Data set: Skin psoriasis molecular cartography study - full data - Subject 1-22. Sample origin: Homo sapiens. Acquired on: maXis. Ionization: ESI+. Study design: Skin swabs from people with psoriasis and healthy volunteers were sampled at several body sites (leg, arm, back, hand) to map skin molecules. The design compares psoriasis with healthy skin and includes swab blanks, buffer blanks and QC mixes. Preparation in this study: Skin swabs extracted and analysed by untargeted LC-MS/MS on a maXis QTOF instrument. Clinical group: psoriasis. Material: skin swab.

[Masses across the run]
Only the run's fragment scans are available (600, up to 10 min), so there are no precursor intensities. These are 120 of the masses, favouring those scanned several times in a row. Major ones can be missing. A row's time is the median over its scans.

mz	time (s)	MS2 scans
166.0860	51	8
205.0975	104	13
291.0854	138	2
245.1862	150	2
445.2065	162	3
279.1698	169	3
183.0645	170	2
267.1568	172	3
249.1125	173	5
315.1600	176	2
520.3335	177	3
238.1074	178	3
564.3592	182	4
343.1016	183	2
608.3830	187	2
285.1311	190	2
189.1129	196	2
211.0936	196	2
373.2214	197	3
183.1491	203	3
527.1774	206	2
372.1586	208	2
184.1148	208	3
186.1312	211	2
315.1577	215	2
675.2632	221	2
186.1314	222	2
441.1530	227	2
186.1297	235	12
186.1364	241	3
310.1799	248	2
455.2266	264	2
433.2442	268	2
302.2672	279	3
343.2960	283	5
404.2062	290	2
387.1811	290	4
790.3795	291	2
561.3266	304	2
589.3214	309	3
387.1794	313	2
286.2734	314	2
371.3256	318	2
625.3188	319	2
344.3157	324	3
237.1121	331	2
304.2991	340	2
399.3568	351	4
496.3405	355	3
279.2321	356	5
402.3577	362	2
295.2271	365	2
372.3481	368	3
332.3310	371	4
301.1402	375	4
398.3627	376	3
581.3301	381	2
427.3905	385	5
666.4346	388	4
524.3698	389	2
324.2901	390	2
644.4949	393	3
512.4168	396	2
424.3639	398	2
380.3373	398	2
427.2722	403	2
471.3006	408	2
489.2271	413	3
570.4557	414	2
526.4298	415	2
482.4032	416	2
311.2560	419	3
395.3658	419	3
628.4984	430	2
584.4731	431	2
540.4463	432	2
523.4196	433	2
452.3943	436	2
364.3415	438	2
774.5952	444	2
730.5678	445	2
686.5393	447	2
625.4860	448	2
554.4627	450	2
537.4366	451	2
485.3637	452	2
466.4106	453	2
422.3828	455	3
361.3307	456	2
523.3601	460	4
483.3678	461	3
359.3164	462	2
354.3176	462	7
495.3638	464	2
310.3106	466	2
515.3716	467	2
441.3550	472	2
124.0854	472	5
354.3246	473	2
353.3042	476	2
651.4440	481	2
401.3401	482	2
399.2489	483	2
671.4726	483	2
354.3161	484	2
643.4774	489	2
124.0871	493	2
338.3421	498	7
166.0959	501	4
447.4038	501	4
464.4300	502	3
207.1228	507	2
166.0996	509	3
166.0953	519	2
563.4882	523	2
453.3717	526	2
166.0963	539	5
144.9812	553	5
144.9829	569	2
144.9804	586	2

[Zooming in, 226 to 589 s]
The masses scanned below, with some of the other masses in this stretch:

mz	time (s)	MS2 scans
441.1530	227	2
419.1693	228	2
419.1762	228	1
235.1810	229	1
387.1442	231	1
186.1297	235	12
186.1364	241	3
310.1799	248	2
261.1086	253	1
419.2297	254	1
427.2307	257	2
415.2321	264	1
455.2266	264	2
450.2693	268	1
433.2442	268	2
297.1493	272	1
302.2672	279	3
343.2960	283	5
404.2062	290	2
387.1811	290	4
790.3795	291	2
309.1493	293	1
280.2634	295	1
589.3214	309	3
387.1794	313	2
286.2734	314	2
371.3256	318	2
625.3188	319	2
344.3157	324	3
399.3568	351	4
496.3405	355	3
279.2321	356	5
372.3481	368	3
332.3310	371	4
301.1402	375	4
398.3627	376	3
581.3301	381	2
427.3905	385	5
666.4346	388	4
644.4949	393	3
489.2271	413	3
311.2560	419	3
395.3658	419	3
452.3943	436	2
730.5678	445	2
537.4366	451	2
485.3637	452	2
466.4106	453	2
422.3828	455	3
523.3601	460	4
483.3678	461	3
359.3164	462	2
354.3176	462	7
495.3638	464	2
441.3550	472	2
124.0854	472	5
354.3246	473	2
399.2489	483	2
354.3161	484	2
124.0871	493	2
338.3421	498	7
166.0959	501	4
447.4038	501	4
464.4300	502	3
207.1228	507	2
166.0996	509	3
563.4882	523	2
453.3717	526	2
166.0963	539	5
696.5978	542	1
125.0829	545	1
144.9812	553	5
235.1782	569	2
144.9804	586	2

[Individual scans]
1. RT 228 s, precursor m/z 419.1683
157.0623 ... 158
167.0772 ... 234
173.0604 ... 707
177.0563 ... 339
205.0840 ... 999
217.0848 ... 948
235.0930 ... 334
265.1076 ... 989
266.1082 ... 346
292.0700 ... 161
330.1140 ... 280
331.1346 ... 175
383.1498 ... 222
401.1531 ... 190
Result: Ion formula probably C22H27O8+.

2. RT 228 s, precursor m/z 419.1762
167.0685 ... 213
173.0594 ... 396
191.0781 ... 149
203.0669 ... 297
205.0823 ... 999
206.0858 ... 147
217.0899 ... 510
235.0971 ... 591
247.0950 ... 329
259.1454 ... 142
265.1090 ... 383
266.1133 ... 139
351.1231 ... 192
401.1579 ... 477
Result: Unknown.

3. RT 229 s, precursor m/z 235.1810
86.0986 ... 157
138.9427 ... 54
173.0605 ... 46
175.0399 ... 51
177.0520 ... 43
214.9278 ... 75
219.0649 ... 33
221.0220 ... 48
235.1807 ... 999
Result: Ion formula probably C14H23N2O+.

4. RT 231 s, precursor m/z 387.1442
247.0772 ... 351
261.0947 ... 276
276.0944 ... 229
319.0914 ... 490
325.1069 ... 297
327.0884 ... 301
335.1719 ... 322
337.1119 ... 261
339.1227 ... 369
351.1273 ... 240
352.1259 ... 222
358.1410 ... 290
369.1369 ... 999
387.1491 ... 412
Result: Ion C21H23O7+, likely [M+H]+ of C21H22O7; structure open.

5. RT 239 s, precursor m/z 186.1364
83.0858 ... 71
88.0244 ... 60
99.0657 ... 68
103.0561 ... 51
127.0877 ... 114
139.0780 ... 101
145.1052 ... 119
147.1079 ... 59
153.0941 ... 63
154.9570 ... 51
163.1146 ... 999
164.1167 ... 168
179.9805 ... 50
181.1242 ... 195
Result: Small ions: 127.0877 C6H11N2O+.

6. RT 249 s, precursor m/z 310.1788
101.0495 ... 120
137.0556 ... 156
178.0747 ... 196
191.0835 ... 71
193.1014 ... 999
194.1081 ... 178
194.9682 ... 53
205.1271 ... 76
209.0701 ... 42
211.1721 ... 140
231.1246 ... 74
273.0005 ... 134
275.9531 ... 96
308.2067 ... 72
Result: Ion formula probably C20H24NO2+.
Peak assignments:
  m/z 193.1014 C15H13+
  m/z 194.1081 C15H14+•

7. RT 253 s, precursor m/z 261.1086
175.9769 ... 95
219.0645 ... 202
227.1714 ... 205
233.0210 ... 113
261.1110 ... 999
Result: Ion formula probably C13H18NaO4+. This scan alone may not settle the call.

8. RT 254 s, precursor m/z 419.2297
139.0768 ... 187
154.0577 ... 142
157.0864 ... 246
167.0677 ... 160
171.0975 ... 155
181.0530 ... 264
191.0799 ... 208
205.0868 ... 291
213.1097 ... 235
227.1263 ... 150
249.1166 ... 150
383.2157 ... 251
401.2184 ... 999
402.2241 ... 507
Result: Ion formula probably C20H35O9+. This scan alone may not settle the call.

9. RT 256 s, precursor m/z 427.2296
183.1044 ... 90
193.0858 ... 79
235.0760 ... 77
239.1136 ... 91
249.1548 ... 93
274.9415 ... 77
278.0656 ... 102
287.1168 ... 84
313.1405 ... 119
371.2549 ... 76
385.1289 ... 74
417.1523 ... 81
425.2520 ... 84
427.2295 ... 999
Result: The ion is C20H36NaO8+. Another ion of the same compound would help confirm this.

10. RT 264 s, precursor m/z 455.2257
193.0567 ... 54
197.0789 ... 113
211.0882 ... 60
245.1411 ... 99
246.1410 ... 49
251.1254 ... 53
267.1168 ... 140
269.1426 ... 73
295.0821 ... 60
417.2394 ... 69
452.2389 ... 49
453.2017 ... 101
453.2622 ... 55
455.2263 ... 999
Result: Ion formula probably C21H36NaO9+. Another ion of the same compound would help confirm this.

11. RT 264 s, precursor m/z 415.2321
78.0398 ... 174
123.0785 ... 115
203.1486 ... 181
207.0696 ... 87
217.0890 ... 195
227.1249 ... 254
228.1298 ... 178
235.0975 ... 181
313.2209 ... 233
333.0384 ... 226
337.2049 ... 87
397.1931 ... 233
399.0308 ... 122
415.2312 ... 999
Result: The ion is C21H35O8+. This scan alone may not settle the call. Some main peaks are unassigned, so the spectrum may be mixed.

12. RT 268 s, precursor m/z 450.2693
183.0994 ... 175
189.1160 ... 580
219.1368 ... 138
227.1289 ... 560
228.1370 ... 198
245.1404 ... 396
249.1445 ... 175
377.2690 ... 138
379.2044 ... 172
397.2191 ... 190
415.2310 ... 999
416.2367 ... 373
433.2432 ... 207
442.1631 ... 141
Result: The ion is C21H40NO9+. Likely class: Glycerolipids. This scan alone may not settle the call.
Peak assignments:
  m/z 189.1160 C12H15NO+•
  m/z 219.1368 C14H19O2+
  m/z 227.1289 C12H19O4+
  m/z 228.1370 C15H18NO+
  m/z 245.1404 C15H19NO2+•
  m/z 397.2191 C21H33O7+ (loss of 2 H2O + NH3)
  m/z 415.2310 C21H35O8+ (loss of H2O + NH3)
  m/z 433.2432 C21H37O9+ (loss of NH3)

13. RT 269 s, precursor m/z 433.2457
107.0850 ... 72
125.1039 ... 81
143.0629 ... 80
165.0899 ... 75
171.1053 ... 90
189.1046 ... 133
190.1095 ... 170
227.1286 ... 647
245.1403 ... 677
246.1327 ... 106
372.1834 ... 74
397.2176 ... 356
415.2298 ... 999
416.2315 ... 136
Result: Ion formula probably C21H37O9+.
Peak assignments:
  m/z 107.0850 C8H11+
  m/z 165.0899 C10H13O2+
  m/z 227.1286 C12H19O4+
  m/z 415.2298 C21H35O8+ (loss of H2O)

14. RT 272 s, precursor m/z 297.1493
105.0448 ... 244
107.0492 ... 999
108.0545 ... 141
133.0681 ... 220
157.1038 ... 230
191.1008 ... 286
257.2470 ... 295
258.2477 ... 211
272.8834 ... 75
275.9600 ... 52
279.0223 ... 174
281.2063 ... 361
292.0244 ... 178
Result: Ion C19H21O3+, likely [M+H]+ of C19H20O3; structure open. Some main peaks are unassigned, so the spectrum may be mixed.

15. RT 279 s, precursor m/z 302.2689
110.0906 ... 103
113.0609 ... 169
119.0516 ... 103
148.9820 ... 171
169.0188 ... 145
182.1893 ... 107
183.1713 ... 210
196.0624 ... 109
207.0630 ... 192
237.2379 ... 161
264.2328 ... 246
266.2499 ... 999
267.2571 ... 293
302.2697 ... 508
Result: Ion formula probably C17H36NO3+.

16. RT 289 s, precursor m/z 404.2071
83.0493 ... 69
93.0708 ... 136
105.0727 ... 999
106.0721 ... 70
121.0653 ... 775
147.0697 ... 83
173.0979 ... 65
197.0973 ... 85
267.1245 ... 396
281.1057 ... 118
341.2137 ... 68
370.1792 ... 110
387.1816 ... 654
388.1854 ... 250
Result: The ion is C22H30NO6+.
Peak assignments:
  m/z 83.0493 C5H7O+
  m/z 93.0708 C7H9+
  m/z 121.0653 C8H9O+
  m/z 197.0973 C14H13O+
  m/z 370.1792 C22H26O5+•
  m/z 387.1816 C22H27O6+ (loss of NH3)

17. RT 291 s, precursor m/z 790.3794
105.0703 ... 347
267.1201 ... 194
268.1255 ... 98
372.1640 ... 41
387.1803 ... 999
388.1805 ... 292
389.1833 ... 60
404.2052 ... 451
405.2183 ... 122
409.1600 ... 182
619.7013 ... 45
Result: Ion formula probably C44H56NO12+. Another ion of the same compound would help confirm this.
Peak assignments:
  m/z 105.0703 C8H9+
  m/z 372.1640 C17H26NO8+
  m/z 387.1803 C22H27O6+
  m/z 388.1805 C14H30NO11+
  m/z 404.2052 C22H30NO6+
  m/z 405.2183 C30H29O+
  m/z 409.1600 C31H21O+

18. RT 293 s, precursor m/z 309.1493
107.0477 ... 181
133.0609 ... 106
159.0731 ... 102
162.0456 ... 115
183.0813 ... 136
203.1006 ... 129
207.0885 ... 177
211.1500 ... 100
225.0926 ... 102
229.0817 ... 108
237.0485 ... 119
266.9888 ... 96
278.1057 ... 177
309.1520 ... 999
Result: Losses from the precursor: CH5N to 278.1057.

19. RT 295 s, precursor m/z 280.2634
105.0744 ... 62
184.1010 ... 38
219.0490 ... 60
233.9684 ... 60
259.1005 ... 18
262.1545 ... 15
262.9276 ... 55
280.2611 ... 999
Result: Ion formula probably C18H34NO+.

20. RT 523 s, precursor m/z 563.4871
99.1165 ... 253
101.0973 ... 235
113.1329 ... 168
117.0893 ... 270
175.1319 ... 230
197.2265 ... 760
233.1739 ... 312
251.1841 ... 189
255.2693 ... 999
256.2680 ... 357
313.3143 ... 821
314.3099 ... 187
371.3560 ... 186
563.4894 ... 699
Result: The ion is C32H67O7+. This scan alone may not settle the call.

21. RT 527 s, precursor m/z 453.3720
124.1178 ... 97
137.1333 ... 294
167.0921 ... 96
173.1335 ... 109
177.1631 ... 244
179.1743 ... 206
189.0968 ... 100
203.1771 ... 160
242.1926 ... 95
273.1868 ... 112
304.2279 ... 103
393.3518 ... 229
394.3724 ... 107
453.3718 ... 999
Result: Ion formula probably C31H49O2+.

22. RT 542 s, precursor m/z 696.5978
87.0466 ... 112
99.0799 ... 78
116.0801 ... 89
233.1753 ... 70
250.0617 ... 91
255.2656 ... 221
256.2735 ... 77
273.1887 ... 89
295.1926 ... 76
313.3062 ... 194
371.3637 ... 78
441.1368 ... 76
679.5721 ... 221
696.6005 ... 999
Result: Losses from the precursor: NH3 to 679.5721.

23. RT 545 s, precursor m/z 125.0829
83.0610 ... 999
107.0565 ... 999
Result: Ion formula probably C5H9N4+. Possibly formed in the source.
Peak assignments:
  m/z 83.0610 C4H7N2+ (loss of CH2N2)

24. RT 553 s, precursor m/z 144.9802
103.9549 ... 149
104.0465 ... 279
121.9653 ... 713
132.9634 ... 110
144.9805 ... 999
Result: Ion formula probably C2H7ClO3P+. This scan alone may not settle the call. Some main peaks are unassigned, so the spectrum may be mixed.

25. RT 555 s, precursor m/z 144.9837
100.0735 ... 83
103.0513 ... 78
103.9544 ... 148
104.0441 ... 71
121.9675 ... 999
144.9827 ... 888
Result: Reads as inorganic or metal-containing ion.

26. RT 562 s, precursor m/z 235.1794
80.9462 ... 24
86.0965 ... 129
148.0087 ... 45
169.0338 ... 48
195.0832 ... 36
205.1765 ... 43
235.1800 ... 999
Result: Ion formula probably C14H23N2O+.

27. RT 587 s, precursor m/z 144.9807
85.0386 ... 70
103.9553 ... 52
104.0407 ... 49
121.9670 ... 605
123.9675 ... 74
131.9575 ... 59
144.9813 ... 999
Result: Reads as inorganic or metal-containing ion.

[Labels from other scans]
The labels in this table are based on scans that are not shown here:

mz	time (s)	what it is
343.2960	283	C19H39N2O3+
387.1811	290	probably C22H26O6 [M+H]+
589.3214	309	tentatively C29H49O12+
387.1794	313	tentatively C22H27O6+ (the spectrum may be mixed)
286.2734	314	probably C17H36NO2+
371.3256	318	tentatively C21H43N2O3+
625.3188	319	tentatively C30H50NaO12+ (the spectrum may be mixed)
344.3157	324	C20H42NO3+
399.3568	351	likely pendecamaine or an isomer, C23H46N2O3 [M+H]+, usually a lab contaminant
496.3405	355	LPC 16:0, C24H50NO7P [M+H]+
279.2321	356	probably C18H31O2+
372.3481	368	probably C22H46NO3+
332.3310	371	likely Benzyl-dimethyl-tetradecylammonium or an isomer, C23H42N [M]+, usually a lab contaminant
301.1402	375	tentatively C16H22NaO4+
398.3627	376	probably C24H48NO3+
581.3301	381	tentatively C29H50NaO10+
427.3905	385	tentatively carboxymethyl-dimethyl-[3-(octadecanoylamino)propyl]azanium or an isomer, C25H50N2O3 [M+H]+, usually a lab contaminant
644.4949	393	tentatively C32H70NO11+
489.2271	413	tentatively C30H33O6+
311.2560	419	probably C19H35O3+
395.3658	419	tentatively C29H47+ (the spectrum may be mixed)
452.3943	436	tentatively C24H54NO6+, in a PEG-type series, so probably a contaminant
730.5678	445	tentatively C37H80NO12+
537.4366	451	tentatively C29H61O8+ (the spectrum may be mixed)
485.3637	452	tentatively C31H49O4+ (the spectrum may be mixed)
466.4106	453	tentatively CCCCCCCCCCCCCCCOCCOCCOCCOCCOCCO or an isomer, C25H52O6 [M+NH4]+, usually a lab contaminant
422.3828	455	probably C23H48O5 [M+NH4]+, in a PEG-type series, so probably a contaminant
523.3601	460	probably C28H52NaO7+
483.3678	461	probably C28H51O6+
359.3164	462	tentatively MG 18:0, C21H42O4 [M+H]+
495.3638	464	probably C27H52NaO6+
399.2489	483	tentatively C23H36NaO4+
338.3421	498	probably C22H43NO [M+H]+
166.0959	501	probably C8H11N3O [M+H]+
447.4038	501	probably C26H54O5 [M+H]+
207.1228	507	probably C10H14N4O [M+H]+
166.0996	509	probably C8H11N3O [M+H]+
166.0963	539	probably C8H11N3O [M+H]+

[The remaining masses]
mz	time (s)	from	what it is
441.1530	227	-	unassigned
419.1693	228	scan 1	tentatively C22H27O8+
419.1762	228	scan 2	unassigned
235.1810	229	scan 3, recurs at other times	tentatively C14H23N2O+ (perhaps background, or a peak's tail)
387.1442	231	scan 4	probably C21H22O7 [M+H]+
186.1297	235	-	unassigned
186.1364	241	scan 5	unassigned
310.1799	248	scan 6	tentatively C20H24NO2+
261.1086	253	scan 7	tentatively C13H18NaO4+
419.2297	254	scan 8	tentatively C20H35O9+
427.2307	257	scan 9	probably C20H36NaO8+
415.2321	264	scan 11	probably C21H35O8+ (the spectrum may be mixed)
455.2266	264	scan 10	tentatively C21H36NaO9+
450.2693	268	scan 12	probably C21H40NO9+
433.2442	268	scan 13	tentatively C21H37O9+
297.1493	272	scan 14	probably C19H20O3 [M+H]+ (the spectrum may be mixed)
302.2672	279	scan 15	tentatively C17H36NO3+
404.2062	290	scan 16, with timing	probably [M+NH4]+ of the molecule that gives 387.1811 (C22H26O6)
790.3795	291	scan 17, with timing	probably [2M+NH4]+ of the molecule that gives 387.1811 (C22H26O6)
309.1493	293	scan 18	unassigned
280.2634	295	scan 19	tentatively C18H34NO+
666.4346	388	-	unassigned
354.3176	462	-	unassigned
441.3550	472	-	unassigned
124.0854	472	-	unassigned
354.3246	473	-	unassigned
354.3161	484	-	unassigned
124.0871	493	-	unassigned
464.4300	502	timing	probably [M+NH4]+ of the molecule that gives 447.4038 (C26H54O5)
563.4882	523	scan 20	probably C32H67O7+
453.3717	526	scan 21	tentatively C31H49O2+
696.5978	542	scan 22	unassigned
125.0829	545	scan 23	tentatively C5H9N4+
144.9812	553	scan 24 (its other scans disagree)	tentatively C2H7ClO3P+ (the spectrum may be mixed)
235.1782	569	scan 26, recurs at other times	tentatively C14H23N2O+ (perhaps background, or a peak's tail)
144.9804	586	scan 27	probably an inorganic or metal-containing ion

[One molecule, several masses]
- At 290 s, 3 masses probably come from one molecule, C22H26O6: 387.1811 [M+H]+, 404.2062 [M+NH4]+ and 790.3795 [2M+NH4]+.
- At 501 s, 2 masses probably come from one molecule, C26H54O5: 447.4038 [M+H]+ and 464.4300 [M+NH4]+.